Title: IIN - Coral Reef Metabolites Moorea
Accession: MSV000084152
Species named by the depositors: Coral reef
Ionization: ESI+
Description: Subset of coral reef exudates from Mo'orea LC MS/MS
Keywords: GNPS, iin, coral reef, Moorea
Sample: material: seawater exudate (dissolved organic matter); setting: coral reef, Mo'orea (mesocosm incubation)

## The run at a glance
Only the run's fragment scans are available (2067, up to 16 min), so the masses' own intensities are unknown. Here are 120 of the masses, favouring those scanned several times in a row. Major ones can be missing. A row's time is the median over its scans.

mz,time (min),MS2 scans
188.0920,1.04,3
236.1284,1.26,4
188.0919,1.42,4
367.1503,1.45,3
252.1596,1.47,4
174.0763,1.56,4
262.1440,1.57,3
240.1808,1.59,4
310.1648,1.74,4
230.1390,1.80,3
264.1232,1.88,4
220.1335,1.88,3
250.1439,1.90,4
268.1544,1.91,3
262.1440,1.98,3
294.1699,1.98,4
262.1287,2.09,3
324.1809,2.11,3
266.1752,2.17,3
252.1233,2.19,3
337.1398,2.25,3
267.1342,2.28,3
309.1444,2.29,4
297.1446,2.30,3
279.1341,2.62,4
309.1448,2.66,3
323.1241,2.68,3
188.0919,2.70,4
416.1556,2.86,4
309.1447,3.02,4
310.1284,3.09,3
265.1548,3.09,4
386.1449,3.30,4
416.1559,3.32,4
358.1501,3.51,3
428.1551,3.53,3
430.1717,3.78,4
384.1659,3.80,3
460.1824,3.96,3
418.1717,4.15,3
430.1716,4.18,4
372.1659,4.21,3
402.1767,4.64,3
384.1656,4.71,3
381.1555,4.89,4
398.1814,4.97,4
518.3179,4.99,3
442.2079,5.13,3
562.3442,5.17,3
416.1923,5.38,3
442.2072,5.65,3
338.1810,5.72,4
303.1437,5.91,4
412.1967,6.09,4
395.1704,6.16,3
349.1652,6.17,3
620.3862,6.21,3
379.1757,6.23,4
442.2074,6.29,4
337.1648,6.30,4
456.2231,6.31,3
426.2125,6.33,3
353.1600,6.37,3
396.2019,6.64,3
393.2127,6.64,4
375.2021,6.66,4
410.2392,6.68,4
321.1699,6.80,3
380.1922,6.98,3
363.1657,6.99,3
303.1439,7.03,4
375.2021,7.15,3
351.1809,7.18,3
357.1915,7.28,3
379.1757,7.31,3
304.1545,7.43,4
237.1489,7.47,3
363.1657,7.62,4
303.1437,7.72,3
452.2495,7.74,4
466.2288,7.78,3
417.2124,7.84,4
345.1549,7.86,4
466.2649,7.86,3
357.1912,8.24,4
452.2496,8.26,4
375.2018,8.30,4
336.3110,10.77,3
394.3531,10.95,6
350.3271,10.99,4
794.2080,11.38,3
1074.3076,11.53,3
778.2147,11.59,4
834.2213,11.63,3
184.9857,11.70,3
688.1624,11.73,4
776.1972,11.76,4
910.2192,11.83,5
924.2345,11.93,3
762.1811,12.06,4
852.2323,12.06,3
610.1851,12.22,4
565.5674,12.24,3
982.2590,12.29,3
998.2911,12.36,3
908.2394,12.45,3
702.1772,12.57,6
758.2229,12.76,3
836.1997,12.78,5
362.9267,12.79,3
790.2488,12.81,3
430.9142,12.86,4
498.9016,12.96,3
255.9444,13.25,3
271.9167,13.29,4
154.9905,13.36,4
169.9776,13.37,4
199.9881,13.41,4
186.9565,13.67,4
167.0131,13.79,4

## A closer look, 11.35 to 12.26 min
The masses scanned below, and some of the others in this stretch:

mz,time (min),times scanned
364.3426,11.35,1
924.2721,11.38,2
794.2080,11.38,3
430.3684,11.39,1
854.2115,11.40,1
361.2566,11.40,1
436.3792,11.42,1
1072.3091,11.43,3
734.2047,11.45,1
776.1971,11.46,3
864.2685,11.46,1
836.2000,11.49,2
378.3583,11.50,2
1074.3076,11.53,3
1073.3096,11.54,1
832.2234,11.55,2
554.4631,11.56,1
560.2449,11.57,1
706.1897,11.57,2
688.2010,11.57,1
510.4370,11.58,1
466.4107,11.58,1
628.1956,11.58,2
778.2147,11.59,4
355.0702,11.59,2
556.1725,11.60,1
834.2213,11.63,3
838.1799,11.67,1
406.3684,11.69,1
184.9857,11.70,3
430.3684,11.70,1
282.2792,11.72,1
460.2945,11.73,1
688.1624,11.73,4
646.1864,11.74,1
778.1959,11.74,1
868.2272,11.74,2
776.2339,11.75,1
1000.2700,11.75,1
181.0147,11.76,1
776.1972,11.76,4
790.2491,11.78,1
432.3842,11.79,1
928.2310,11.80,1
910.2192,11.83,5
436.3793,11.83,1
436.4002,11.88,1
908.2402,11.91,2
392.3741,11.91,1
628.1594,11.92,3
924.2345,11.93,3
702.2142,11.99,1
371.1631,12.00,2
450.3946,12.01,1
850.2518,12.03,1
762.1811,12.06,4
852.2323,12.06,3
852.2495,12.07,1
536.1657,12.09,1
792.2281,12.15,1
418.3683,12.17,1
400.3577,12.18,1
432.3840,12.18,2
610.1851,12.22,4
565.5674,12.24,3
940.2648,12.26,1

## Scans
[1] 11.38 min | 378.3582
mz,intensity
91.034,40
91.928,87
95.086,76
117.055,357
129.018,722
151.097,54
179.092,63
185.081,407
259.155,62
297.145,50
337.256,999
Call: Ion formula C21H48NO4+; adduct and structure open. A better scan would help confirm this.

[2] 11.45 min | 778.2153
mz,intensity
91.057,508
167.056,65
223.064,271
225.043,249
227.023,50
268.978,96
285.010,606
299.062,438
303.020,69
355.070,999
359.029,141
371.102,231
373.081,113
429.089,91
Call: Likely siloxane background ion. Confidence 0.95.

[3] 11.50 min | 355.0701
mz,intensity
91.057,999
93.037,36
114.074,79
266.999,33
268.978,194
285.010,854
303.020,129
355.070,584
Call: Likely siloxane background ion. Confidence 0.95.

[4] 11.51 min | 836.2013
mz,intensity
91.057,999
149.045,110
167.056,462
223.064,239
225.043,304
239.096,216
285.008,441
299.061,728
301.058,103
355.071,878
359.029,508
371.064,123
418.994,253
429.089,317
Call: Likely siloxane background ion. Confidence 0.95.

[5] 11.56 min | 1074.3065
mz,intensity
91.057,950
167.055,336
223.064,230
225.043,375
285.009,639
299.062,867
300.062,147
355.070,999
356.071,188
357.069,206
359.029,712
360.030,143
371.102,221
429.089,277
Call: Likely siloxane background ion. Confidence 0.95.

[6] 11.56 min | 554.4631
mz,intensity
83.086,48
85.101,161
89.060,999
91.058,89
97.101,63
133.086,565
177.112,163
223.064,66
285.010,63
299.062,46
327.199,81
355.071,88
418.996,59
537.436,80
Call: Ion C29H64NO8+, likely [M+NH4]+ of C29H60O8; structure open. Confidence 0.97.
Structure candidates for C29H60O8 [M+NH4]+, most likely first:
CCCCCCCCCCCCCCCOCCOCCOCCOCCOCCOCCOCCO 0.48
not listed 0.52
Peak formulas, by exact mass:
83.086 C6H11+
85.101 C6H13+
97.101 C7H13+
537.436 C29H61O8+ loss of NH3

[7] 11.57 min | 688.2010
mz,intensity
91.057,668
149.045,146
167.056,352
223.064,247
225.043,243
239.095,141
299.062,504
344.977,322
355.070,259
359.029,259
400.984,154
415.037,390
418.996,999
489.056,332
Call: Likely siloxane background ion. Confidence 0.95.

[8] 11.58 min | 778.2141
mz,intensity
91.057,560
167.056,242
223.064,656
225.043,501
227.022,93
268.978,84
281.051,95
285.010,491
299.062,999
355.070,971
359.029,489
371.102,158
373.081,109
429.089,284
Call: Likely siloxane background ion. Confidence 0.95.

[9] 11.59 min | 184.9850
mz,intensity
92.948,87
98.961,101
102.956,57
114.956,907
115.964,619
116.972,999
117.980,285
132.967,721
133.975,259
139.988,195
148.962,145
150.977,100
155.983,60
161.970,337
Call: Likely inorganic or metal-containing ion. Confidence 0.80.

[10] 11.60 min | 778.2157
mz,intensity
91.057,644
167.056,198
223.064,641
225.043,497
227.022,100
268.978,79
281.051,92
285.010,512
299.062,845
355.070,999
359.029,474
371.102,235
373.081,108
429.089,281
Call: Likely siloxane background ion. Confidence 0.95.

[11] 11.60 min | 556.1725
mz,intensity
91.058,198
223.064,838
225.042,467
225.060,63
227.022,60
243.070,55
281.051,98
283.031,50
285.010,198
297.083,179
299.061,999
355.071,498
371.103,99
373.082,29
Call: Likely siloxane background ion. Confidence 0.95.

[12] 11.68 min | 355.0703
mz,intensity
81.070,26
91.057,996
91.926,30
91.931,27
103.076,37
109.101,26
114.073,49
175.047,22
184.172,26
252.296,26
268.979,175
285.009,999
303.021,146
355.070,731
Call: Likely siloxane background ion. Confidence 0.95.

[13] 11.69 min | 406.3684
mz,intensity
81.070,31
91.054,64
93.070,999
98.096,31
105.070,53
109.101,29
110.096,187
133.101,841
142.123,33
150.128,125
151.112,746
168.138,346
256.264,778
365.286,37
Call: Ion formula C26H48NO2+; adduct and structure open. Confidence 0.96.
Peak formulas, by exact mass:
91.054 C7H7+
93.070 C7H9+
105.070 C8H9+
110.096 C7H12N+
133.101 C10H13+
150.128 C10H16N+
151.112 C10H15O+
168.138 C10H18NO+
256.264 C16H34NO+

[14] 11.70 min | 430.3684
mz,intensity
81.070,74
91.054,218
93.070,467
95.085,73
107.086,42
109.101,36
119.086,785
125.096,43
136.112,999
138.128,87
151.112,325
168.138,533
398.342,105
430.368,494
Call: Ion formula C28H48NO2+; adduct and structure open. Confidence 1.00.
Peak formulas, by exact mass:
81.070 C6H9+
91.054 C7H7+
93.070 C7H9+
95.085 C7H11+
107.086 C8H11+
119.086 C9H11+
125.096 C8H13O+
136.112 C9H14N+
138.128 C9H16N+
151.112 C10H15O+
168.138 C10H18NO+
398.342 C27H44NO+ loss of CH4O
430.368 C28H48NO2+ (precursor)

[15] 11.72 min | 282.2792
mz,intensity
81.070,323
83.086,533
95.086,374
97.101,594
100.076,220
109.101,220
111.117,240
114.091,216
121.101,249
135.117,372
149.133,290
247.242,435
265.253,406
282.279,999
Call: Ion formula C18H36NO+; adduct and structure open. Confidence 1.00.
Peak formulas, by exact mass:
81.070 C6H9+
83.086 C6H11+
95.086 C7H11+
97.101 C7H13+
100.076 C5H10NO+
109.101 C8H13+
111.117 C8H15+
114.091 C6H12NO+
121.101 C9H13+
135.117 C10H15+
149.133 C11H17+
247.242 C18H31+ loss of H2O + NH3
265.253 C18H33O+ loss of NH3
282.279 C18H36NO+ (precursor)

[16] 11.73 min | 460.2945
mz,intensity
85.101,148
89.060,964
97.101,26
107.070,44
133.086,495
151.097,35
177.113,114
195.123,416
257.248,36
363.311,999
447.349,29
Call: Likely CCCCCCCCCCCCOCCOCCOCCOCCOS(=O)(=O)O or a close isomer (C20H42O8S, [M+NH4]+). Confidence 0.75. Likely class: Organic sulfuric acids and derivatives.
Peak formulas, by exact mass:
85.101 C6H13+
89.060 C4H9O2+
107.070 C4H11O3+
133.086 C6H13O3+
177.113 C8H17O4+
195.123 C8H19O5+
363.311 C20H43O5+ loss of H3NO3S

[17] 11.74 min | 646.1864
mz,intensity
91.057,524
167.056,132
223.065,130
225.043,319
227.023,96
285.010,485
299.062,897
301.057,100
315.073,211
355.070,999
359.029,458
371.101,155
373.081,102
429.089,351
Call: Likely siloxane background ion. Confidence 0.95.

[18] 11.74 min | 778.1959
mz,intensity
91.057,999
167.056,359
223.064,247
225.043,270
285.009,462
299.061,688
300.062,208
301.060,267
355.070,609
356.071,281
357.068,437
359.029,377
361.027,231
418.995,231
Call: Likely siloxane background ion. Confidence 0.95.

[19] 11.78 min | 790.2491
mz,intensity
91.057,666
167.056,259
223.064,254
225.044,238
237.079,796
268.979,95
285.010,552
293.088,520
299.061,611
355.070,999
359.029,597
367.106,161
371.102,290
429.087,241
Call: Likely siloxane background ion. Confidence 0.95.

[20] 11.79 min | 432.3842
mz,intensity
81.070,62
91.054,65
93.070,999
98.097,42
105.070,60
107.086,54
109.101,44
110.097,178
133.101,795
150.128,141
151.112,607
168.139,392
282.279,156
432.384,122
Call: Ion C28H50NO2+, likely [M+H]+ of C28H49NO2; structure open. Confidence 0.77.
Peak formulas, by exact mass:
81.070 C6H9+
91.054 C7H7+
93.070 C7H9+
98.097 C6H12N+
105.070 C8H9+
107.086 C8H11+
109.101 C8H13+
110.097 C7H12N+
133.101 C10H13+
150.128 C10H16N+
151.112 C10H15O+
168.139 C10H18NO+
282.279 C18H36NO+
432.384 C28H50NO2+ (precursor)

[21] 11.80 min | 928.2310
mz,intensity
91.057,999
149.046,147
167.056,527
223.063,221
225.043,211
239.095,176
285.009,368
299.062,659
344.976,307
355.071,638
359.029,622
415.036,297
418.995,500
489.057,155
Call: Likely siloxane background ion. Confidence 0.95.

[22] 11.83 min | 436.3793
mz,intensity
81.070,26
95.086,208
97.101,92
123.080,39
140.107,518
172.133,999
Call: Ion C27H50NO3+, likely [M+H]+ of C27H49NO3; structure open. Confidence 0.97.
Peak formulas, by exact mass:
95.086 C7H11+
97.101 C7H13+
140.107 C8H14NO+
172.133 C9H18NO2+

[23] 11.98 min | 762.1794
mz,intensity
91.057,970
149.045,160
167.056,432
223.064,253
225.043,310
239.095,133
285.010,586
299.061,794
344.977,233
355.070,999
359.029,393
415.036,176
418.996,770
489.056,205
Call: Likely siloxane background ion. Confidence 0.95.

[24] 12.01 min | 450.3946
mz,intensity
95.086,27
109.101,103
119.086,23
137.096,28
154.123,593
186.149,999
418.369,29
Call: Ion formula C28H52NO3+; adduct and structure open. Confidence 1.00.
Peak formulas, by exact mass:
109.101 C8H13+
154.123 C9H16NO+
186.149 C10H20NO2+

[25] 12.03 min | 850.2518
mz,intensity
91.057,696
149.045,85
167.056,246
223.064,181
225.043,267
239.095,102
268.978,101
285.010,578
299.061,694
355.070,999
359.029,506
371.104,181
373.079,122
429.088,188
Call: Likely siloxane background ion. Confidence 0.95.

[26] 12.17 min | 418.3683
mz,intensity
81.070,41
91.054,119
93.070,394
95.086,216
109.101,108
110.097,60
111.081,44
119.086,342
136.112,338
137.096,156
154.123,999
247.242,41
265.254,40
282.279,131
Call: Best ion formula, uncertain: C27H48NO2+. Confidence 0.60.
Peak formulas, by exact mass:
81.070 C6H9+
91.054 C7H7+
93.070 C7H9+
95.086 C7H11+
109.101 C8H13+
110.097 C7H12N+
111.081 C7H11O+
119.086 C9H11+
136.112 C9H14N+
137.096 C9H13O+
154.123 C9H16NO+
247.242 C18H31+
265.254 C18H33O+
282.279 C18H36NO+

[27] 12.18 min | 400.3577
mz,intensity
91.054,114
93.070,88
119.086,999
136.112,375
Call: Ion formula C27H46NO+; adduct and structure open. Confidence 1.00.
Peak formulas, by exact mass:
91.054 C7H7+
93.070 C7H9+
119.086 C9H11+
136.112 C9H14N+

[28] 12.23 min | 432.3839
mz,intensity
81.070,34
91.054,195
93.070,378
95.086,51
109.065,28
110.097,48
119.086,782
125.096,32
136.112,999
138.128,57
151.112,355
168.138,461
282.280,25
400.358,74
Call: Ion C28H50NO2+, likely [M+H]+ of C28H49NO2; structure open. Confidence 0.73.
Peak formulas, by exact mass:
91.054 C7H7+
93.070 C7H9+
95.086 C7H11+
110.097 C7H12N+
119.086 C9H11+
136.112 C9H14N+
138.128 C9H16N+
151.112 C10H15O+
168.138 C10H18NO+
400.358 C27H46NO+ loss of CH4O

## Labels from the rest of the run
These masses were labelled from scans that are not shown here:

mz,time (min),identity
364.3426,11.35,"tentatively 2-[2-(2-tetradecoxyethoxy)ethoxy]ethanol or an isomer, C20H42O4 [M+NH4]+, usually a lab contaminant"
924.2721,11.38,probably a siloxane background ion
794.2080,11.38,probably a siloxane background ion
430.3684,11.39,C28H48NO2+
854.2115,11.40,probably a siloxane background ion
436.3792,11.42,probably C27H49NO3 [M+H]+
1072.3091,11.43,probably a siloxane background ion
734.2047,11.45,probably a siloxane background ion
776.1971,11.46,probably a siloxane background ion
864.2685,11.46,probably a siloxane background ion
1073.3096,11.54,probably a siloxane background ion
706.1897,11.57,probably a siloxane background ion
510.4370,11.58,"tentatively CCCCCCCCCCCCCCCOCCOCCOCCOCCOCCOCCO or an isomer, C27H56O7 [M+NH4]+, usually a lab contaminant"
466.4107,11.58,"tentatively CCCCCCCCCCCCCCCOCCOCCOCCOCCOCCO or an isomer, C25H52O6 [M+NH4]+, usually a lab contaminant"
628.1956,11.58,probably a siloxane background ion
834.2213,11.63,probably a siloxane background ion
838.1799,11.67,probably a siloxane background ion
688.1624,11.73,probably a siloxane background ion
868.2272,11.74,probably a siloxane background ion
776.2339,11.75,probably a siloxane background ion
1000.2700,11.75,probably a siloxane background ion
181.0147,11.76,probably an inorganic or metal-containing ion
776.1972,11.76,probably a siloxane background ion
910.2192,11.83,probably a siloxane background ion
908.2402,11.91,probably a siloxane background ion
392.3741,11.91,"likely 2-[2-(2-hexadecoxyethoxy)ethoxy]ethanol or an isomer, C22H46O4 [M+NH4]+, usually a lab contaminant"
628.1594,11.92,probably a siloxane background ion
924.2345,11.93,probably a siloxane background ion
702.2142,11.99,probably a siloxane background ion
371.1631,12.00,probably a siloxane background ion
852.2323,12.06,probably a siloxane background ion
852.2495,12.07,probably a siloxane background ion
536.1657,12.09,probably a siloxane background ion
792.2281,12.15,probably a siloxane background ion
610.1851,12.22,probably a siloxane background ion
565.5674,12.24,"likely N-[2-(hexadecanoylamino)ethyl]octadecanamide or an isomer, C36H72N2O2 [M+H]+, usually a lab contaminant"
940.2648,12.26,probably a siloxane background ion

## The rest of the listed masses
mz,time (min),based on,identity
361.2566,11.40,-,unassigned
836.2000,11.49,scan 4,probably a siloxane background ion
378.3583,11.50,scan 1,"probably C21H48NO4+, in a PEG-type series, so probably a contaminant"
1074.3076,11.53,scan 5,probably a siloxane background ion
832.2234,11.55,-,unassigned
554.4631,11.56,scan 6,"probably C29H60O8 [M+NH4]+, in a PEG-type series, so probably a contaminant"
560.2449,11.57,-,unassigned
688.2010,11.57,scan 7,probably a siloxane background ion
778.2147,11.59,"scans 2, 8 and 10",probably a siloxane background ion
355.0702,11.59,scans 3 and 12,probably a siloxane background ion
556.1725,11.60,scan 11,probably a siloxane background ion
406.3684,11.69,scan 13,C26H48NO2+
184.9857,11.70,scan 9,probably an inorganic or metal-containing ion
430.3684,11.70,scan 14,C28H48NO2+
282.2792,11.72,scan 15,C18H36NO+
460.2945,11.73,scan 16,"likely CCCCCCCCCCCCOCCOCCOCCOCCOS(=O)(=O)O or an isomer, C20H42O8S [M+NH4]+, usually a lab contaminant"
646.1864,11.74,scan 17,probably a siloxane background ion
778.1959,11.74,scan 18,probably a siloxane background ion
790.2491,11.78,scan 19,probably a siloxane background ion
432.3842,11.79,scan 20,probably C28H49NO2 [M+H]+
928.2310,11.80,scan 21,probably a siloxane background ion
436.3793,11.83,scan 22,probably C27H49NO3 [M+H]+
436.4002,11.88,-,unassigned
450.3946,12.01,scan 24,C28H52NO3+
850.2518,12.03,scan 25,probably a siloxane background ion
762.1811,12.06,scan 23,probably a siloxane background ion
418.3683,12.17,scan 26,tentatively C27H48NO2+
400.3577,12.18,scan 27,C27H46NO+
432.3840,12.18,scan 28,probably C28H49NO2 [M+H]+